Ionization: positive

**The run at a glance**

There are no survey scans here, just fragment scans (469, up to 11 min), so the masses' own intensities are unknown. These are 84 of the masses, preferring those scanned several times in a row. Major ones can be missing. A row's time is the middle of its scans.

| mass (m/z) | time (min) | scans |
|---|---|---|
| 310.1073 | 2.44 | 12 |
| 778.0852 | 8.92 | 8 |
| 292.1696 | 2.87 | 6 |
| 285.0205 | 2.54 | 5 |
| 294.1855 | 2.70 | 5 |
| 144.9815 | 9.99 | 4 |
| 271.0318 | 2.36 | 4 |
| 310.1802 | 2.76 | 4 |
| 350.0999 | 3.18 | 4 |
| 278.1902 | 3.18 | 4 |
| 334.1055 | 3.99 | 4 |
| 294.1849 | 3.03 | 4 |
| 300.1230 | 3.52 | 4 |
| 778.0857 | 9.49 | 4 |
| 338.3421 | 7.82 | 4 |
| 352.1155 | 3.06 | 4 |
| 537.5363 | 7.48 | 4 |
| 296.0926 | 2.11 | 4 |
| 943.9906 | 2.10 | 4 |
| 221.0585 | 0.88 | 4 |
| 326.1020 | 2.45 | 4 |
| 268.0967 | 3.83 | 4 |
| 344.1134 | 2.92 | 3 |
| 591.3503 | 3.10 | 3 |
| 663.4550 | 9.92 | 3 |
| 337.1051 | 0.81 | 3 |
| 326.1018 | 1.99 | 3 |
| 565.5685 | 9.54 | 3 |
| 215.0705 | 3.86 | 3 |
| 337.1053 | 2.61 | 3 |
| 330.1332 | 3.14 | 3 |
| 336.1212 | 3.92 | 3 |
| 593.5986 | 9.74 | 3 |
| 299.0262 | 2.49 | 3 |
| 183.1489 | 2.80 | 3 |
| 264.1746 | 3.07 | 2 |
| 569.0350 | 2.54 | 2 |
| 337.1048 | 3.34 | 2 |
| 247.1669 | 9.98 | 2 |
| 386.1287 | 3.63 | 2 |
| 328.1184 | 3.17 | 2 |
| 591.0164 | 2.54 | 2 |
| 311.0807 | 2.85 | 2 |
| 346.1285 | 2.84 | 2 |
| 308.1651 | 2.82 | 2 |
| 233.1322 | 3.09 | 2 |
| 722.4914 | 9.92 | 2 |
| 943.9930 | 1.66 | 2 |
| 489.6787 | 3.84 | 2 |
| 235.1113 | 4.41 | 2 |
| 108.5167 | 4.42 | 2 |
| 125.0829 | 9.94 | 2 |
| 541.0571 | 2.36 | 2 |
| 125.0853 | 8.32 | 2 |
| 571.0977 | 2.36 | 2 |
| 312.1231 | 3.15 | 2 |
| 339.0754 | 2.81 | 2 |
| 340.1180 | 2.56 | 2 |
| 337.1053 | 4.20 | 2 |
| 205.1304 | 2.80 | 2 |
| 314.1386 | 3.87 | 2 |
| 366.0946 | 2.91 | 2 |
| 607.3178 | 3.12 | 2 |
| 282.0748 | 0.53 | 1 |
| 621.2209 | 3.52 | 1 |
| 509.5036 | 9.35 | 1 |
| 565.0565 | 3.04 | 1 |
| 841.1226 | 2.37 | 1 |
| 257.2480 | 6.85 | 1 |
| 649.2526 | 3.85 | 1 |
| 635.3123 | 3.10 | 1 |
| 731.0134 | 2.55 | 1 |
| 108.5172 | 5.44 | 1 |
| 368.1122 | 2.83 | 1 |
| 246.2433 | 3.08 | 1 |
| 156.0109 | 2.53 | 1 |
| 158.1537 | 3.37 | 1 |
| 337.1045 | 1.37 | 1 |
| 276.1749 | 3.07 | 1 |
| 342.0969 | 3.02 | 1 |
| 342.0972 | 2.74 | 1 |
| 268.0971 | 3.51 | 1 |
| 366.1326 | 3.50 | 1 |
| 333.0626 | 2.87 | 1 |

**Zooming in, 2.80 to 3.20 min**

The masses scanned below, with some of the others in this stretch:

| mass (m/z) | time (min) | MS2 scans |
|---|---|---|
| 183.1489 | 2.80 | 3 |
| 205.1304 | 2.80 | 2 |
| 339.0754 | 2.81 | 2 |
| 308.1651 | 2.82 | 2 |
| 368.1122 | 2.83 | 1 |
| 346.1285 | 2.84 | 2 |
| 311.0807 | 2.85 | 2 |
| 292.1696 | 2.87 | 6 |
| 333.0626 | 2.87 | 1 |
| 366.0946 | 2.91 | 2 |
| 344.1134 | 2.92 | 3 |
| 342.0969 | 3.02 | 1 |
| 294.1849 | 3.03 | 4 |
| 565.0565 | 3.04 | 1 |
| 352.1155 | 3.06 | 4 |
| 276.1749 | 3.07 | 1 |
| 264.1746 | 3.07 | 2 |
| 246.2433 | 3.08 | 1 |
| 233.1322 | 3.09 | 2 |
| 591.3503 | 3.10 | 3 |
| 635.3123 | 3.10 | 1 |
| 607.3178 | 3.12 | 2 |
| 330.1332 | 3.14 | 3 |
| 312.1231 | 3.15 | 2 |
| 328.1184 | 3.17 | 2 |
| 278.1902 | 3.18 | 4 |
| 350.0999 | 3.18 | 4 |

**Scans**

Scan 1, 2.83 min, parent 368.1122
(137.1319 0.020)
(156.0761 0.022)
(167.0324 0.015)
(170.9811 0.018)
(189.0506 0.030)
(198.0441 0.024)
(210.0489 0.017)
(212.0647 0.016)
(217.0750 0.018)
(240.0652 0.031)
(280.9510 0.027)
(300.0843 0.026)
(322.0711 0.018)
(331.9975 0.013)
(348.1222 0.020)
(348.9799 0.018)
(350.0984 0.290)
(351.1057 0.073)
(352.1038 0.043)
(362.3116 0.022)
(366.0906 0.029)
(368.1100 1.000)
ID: C18H19NNaO6+; most likely C18H19NO6 as [M+Na]+. No structure assigned. Another ion of the same compound would help confirm this. Confidence 0.79.
Peaks:
m/z 167.0324 C6H8NaO4+
m/z 240.0652 C14H10NO3+ loss of C4H9NaO3
m/z 350.0984 C18H17NNaO5+ loss of H2O
m/z 351.1057 C18H18NNaO5+•
m/z 368.1100 C18H19NNaO6+ precursor

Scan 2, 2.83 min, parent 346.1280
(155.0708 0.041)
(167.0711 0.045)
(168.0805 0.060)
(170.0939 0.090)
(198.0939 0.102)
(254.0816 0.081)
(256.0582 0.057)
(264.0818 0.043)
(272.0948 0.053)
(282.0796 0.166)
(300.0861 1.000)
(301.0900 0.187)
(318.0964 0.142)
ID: Elutes with scan 1, and together they fit one molecule, C18H19NO6, as [M+Na]+ there and [M+H]+ here. So this ion is probably C18H20NO6+.
Peaks:
m/z 155.0708 C8H11O3+ loss of C10H9NO3
m/z 167.0711 C9H11O3+ loss of C9H9NO3
m/z 168.0805 C12H10N+ loss of C6H10O6
m/z 254.0816 C15H12NO3+ loss of C3H8O3
m/z 300.0861 C16H14NO5+ loss of C2H6O
m/z 318.0964 C16H16NO6+ loss of C2H4

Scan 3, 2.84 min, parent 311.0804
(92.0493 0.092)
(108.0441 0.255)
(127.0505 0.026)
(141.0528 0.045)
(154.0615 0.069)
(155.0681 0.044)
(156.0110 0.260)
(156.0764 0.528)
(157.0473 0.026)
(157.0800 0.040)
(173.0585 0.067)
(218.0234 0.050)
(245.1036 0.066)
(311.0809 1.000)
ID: [M+H]+ of C12H14N4O4S, probably Sulfadimethoxine, COc1cc(NS(=O)(=O)c2ccc(N)cc2)nc(OC)n1. Confidence 0.79.
Peaks:
m/z 92.0493 C6H6N+ (*c1ccc(N)cc1)
m/z 108.0441 C6H6NO+
m/z 127.0505 C5H7N2O2+ loss of C7H8N2O2S
m/z 154.0615 C6H8N3O2+ (*Nc1cc(OC)nc(OC)n1)
m/z 156.0110 C6H6NO2S+ (*S(=O)(=O)c1ccc(N)cc1)
m/z 156.0764 C6H10N3O2+ (*Nc1cc(OC)nc(OC)n1)
m/z 218.0234 C6H8N3O4S+ (*S(=O)(=O)Nc1cc(OC)nc(OC)n1)
m/z 245.1036 C12H13N4O2+ loss of H2O2S
m/z 311.0809 C12H15N4O4S+ precursor
Candidates for C12H14N4O4S [M+H]+, with the chance of each:
Sulfadimethoxine, COc1cc(NS(=O)(=O)c2ccc(N)cc2)nc(OC)n1 (79%)
sulphamoprine, COc1cc(OC)nc(NS(=O)(=O)c2ccc(N)cc2)n1 (9%)
Sulfadoxine, COc1ncnc(NS(=O)(=O)c2ccc(N)cc2)c1OC (5%)
something else (7%)

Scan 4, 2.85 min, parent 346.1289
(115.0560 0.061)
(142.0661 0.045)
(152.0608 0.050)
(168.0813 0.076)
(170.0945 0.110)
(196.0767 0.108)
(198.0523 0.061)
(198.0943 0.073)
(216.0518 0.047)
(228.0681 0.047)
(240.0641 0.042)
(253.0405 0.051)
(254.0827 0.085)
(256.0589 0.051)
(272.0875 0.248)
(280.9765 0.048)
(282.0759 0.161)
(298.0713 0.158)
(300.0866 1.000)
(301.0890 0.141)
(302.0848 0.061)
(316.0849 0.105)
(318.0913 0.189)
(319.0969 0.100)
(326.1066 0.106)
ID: Comes out with scan 1, and together they fit one molecule, C18H19NO6, as [M+Na]+ there and [M+H]+ here. That would make the ion C18H20NO6+.
Peaks:
m/z 168.0813 C12H10N+ loss of C6H10O6
m/z 196.0767 C13H10NO+ loss of C5H10O5
m/z 240.0641 C14H10NO3+ loss of C4H10O3
m/z 256.0589 C14H10NO4+ loss of C4H10O2
m/z 282.0759 C16H12NO4+
m/z 298.0713 C16H12NO5+
m/z 300.0866 C16H14NO5+ loss of C2H6O

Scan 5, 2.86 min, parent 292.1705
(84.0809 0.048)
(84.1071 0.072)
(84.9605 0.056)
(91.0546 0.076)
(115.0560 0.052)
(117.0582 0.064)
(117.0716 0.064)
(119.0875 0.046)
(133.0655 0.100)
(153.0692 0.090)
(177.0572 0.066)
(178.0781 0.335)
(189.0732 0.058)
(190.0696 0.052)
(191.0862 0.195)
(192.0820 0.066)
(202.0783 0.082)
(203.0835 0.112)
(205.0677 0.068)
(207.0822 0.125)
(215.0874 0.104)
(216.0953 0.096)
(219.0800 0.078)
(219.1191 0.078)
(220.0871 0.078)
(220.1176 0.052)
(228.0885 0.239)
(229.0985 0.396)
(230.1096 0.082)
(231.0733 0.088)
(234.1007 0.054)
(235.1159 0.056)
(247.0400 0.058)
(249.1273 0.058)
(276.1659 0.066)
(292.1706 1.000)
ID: Best ion formula, uncertain: C20H22NO+. A better scan would help confirm this.

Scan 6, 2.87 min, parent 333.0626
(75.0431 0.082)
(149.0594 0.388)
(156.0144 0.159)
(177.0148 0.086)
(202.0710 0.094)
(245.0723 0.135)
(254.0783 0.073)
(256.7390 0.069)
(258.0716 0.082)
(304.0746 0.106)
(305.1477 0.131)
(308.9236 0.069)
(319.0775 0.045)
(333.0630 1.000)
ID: Comes out with scan 3, and the two masses fit one molecule, C12H14N4O4S, as [M+H]+ there and [M+Na]+ here. [M+Na]+ of C12H14N4O4S, probably Sulfadimethoxine, COc1cc(NS(=O)(=O)c2ccc(N)cc2)nc(OC)n1. Confidence 0.74. Likely class: Benzene and substituted derivatives. Another ion of the same compound would help confirm this.
Peaks:
m/z 75.0431 C3H7O2+
m/z 149.0594 C9H9O2+ loss of C3H5N4NaO2S
m/z 177.0148 C7H6NaO4+ loss of C5H8N4S
m/z 202.0710 C9H11N2NaO2+•
m/z 245.0723 C11H14N2NaOS+ loss of CN2O3
m/z 254.0783 C11H11N4NaO2+•
m/z 333.0630 C12H14N4NaO4S+ precursor

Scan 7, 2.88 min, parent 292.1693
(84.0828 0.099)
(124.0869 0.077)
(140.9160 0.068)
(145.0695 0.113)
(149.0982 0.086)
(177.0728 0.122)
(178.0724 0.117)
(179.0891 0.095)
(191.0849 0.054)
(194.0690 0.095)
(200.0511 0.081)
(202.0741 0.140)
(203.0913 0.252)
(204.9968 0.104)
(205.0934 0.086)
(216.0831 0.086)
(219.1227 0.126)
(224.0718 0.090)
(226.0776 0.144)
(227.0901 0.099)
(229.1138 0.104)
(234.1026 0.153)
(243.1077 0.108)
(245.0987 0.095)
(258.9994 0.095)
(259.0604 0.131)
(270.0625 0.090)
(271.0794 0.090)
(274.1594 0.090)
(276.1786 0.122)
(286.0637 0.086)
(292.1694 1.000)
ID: Best ion formula, uncertain: C20H22NO+. Much of the strong signal is not assigned to this ion.

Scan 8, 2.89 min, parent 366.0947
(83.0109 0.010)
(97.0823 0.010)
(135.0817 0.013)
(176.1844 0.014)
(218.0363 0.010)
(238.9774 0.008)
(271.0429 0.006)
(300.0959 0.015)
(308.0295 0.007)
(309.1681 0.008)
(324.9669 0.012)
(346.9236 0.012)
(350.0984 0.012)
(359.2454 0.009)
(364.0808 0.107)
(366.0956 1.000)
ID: Composition C18H17NNaO6+; not identified further. Another ion of the same compound would help confirm this.

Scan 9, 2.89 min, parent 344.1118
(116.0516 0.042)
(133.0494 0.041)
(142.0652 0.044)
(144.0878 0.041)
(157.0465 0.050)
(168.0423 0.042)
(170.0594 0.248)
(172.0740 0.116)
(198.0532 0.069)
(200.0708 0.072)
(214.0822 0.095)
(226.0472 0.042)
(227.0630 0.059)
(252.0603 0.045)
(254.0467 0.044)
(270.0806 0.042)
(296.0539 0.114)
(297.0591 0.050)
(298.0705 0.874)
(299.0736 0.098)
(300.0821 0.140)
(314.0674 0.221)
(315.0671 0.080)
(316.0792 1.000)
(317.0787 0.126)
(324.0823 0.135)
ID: C18H18NO6+; most likely C18H17NO6 as [M+H]+. No structure assigned. A better scan would help confirm this. Confidence 0.80.
Peaks:
m/z 133.0494 C5H9O4+
m/z 142.0652 C10H8N+
m/z 170.0594 C11H8NO+ loss of C7H10O5
m/z 200.0708 C12H10NO2+ loss of C6H8O4
m/z 296.0539 C16H10NO5+
m/z 298.0705 C16H12NO5+ loss of C2H6O
m/z 314.0674 C16H12NO6+ loss of C2H6
m/z 316.0792 C16H14NO6+ loss of C2H4

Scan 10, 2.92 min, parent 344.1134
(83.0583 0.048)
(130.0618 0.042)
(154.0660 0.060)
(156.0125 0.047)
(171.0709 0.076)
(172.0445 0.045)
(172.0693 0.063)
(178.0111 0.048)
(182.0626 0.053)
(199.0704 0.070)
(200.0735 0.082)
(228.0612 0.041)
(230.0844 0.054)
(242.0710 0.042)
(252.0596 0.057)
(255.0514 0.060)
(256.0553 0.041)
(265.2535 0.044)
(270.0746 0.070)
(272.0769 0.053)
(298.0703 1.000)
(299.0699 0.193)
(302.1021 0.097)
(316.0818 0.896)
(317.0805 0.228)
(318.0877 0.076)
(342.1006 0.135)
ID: Best ion formula, uncertain: C18H18NO6+. A better scan would help confirm this. Confidence 0.73.
Peaks:
m/z 154.0660 C11H8N+ loss of C7H10O6
m/z 270.0746 C15H12NO4+ loss of C3H6O2
m/z 298.0703 C16H12NO5+ loss of C2H6O
m/z 302.1021 C16H16NO5+ loss of C2H2O
m/z 316.0818 C16H14NO6+ loss of C2H4
Candidates for C18H17NO6 [M+H]+, with the chance of each:
CCOC(=O)C1=C(N)Oc2c(oc(CO)cc2=O)C1c1ccccc1 (20%)
ethyl 4,4-dimethyl-7-nitro-9-oxo-3H-xanthene-2-carboxylate, CCOC(=O)C1=Cc2c(oc3ccc([N+](=O)[O-])cc3c2=O)C(C)(C)C1 (13%)
something else (67%)

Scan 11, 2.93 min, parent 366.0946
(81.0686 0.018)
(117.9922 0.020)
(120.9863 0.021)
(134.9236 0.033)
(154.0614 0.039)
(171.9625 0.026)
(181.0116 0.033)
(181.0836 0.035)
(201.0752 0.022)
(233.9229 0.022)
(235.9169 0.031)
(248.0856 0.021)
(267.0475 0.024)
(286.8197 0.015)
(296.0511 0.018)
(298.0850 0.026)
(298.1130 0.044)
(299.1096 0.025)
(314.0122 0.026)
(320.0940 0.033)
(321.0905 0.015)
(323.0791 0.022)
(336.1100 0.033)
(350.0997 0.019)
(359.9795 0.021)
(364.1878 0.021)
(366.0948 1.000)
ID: Comes out with scan 9, and the two masses fit one molecule, C18H17NO6, as [M+H]+ there and [M+Na]+ here. That would make the ion C18H17NNaO6+.

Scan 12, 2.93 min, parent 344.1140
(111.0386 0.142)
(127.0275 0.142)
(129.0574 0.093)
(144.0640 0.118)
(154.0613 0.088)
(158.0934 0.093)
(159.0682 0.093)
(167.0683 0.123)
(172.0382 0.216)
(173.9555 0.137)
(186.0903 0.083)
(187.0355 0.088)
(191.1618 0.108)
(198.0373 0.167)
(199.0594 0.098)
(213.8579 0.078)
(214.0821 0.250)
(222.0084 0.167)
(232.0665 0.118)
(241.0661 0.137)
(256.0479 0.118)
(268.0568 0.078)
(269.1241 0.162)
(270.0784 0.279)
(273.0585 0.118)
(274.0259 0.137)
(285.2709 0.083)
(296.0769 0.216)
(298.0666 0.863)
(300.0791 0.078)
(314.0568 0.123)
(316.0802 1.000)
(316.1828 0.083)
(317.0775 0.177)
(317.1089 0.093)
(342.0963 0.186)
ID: Best ion formula, uncertain: C18H18NO6+. A better scan would help confirm this. Much of the strong signal is not assigned to this ion.

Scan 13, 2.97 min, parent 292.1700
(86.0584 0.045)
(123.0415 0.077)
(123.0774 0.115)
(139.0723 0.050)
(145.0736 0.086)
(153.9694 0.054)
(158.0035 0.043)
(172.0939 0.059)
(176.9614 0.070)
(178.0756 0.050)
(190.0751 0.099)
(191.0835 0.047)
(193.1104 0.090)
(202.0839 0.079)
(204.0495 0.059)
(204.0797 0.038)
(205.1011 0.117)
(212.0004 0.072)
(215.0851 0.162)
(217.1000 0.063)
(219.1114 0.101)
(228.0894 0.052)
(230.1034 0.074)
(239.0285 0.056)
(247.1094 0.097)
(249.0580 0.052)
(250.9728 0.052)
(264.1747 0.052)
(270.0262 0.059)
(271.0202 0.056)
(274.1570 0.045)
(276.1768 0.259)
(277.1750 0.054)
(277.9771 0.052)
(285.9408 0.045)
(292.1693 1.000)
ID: C20H22NO+; most likely C20H21NO as [M+H]+. No structure assigned.

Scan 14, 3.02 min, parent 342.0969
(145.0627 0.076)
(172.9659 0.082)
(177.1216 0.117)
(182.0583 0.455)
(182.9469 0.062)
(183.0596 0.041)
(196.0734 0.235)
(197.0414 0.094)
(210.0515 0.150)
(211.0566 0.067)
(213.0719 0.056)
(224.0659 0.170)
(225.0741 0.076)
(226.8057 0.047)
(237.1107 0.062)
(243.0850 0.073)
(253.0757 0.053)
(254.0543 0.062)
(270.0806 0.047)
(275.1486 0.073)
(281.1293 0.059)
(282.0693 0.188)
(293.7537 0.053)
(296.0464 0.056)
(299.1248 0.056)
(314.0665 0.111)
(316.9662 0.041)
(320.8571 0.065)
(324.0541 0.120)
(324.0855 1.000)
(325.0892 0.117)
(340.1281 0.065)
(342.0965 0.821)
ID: Best ion formula, uncertain: C18H16NO6+. Confidence 0.57.
Peaks:
m/z 182.0583 C9H10O4+•
m/z 196.0734 C10H12O4+•
m/z 210.0515 C10H10O5+•
m/z 314.0665 C16H12NO6+ loss of C2H4
m/z 324.0855 C18H14NO5+ loss of H2O
m/z 342.0965 C18H16NO6+ precursor

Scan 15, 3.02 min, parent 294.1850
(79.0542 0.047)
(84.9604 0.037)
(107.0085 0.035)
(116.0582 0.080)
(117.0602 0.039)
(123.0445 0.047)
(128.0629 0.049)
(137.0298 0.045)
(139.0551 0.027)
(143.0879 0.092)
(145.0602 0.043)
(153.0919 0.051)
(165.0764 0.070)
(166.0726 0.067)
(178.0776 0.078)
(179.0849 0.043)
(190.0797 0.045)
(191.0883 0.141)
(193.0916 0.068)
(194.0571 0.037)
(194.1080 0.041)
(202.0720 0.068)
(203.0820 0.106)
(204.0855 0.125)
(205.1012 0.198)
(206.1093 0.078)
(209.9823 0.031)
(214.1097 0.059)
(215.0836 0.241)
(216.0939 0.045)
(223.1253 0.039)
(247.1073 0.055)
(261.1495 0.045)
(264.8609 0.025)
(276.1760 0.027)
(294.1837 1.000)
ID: Best ion formula, uncertain: C20H24NO+. A better scan would help confirm this.

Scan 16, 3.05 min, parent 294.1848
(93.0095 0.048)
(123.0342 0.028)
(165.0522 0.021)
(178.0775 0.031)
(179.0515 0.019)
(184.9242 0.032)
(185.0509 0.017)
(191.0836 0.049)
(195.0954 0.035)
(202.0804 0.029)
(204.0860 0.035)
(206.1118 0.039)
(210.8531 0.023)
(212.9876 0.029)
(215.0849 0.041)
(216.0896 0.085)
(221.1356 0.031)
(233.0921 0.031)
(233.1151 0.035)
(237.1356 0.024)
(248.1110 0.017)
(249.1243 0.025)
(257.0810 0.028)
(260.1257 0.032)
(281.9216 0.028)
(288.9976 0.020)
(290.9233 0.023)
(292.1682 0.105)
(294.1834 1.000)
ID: Best ion formula, uncertain: C20H24NO+.

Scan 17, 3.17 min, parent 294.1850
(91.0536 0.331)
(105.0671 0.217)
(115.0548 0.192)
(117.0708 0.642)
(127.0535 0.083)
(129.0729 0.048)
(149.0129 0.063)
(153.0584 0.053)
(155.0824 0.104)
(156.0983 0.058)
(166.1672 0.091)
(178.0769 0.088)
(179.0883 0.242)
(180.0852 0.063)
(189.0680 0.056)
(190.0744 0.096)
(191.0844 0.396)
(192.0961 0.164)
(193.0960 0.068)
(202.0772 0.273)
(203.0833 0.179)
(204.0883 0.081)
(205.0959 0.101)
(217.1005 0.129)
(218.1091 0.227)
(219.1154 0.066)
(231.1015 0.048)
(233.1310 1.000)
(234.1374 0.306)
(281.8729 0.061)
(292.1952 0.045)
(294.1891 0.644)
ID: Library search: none. Formula candidates: C20H24NO+, score 0.92. The first would be C20H23NO as [M+H]+. If C20H24NO+: peaks explained: 233.1310 C18H17+, 217.1005 C17H13+, 191.0844 C15H11+, 127.0535 C10H7+, 117.0708 C9H9+, 115.0548 C9H7+, 91.0536 C7H7+.

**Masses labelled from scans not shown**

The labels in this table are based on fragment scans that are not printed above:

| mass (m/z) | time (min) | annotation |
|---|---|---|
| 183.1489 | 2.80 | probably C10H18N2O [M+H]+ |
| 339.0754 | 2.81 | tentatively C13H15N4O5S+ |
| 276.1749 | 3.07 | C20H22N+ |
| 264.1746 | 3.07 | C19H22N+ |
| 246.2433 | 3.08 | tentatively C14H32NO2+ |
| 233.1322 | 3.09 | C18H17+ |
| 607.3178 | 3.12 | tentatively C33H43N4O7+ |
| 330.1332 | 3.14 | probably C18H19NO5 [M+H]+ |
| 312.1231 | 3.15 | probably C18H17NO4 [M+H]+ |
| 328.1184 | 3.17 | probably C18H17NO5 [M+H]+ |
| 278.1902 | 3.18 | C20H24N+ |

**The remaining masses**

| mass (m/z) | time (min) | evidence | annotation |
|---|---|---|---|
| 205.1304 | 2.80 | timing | probably [M+Na]+ of the molecule that gives 183.1489 (C10H18N2O) |
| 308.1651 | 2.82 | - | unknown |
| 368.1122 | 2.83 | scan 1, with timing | probably [M+Na]+ of the molecule that gives 346.1285 (C18H19NO6) |
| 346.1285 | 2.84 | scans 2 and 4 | probably C18H19NO6 [M+H]+ |
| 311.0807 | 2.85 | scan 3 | likely Sulfadimethoxine, C12H14N4O4S [M+H]+, often an added standard |
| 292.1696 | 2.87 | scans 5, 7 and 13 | probably C20H21NO [M+H]+ |
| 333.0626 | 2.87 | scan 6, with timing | probably [M+Na]+ of the molecule that gives 311.0807 (likely Sulfadimethoxine), often an added standard |
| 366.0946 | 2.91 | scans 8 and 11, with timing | probably [M+Na]+ of the molecule that gives 344.1134 (C18H17NO6) |
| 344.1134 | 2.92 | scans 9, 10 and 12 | probably C18H17NO6 [M+H]+ |
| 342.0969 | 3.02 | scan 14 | tentatively C18H16NO6+ |
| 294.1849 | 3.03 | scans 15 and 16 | tentatively C20H24NO+ |
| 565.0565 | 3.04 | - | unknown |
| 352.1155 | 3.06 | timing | probably [M+Na]+ of the molecule that gives 330.1332 (C18H19NO5) |
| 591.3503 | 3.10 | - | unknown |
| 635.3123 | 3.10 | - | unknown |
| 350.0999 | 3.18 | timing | probably [M+Na]+ of the molecule that gives 328.1184 (C18H17NO5) |

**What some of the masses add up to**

- At 2.80 min, 2 masses probably come from one molecule, C10H18N2O: 183.1489 [M+H]+ and 205.1304 [M+Na]+.
- At 2.84 min, 2 masses probably come from one molecule, C18H19NO6: 346.1285 [M+H]+ and 368.1122 [M+Na]+.
- At 2.85 min, 2 masses probably come from one molecule, likely Sulfadimethoxine (C12H14N4O4S), often an added standard: 311.0807 [M+H]+ and 333.0626 [M+Na]+.
- At 2.92 min, 2 masses probably come from one molecule, C18H17NO6: 344.1134 [M+H]+ and 366.0946 [M+Na]+.
- At 3.14 min, 2 masses probably come from one molecule, C18H19NO5: 330.1332 [M+H]+ and 352.1155 [M+Na]+.
- At 3.17 min, 2 masses probably come from one molecule, C18H17NO5: 328.1184 [M+H]+ and 350.0999 [M+Na]+.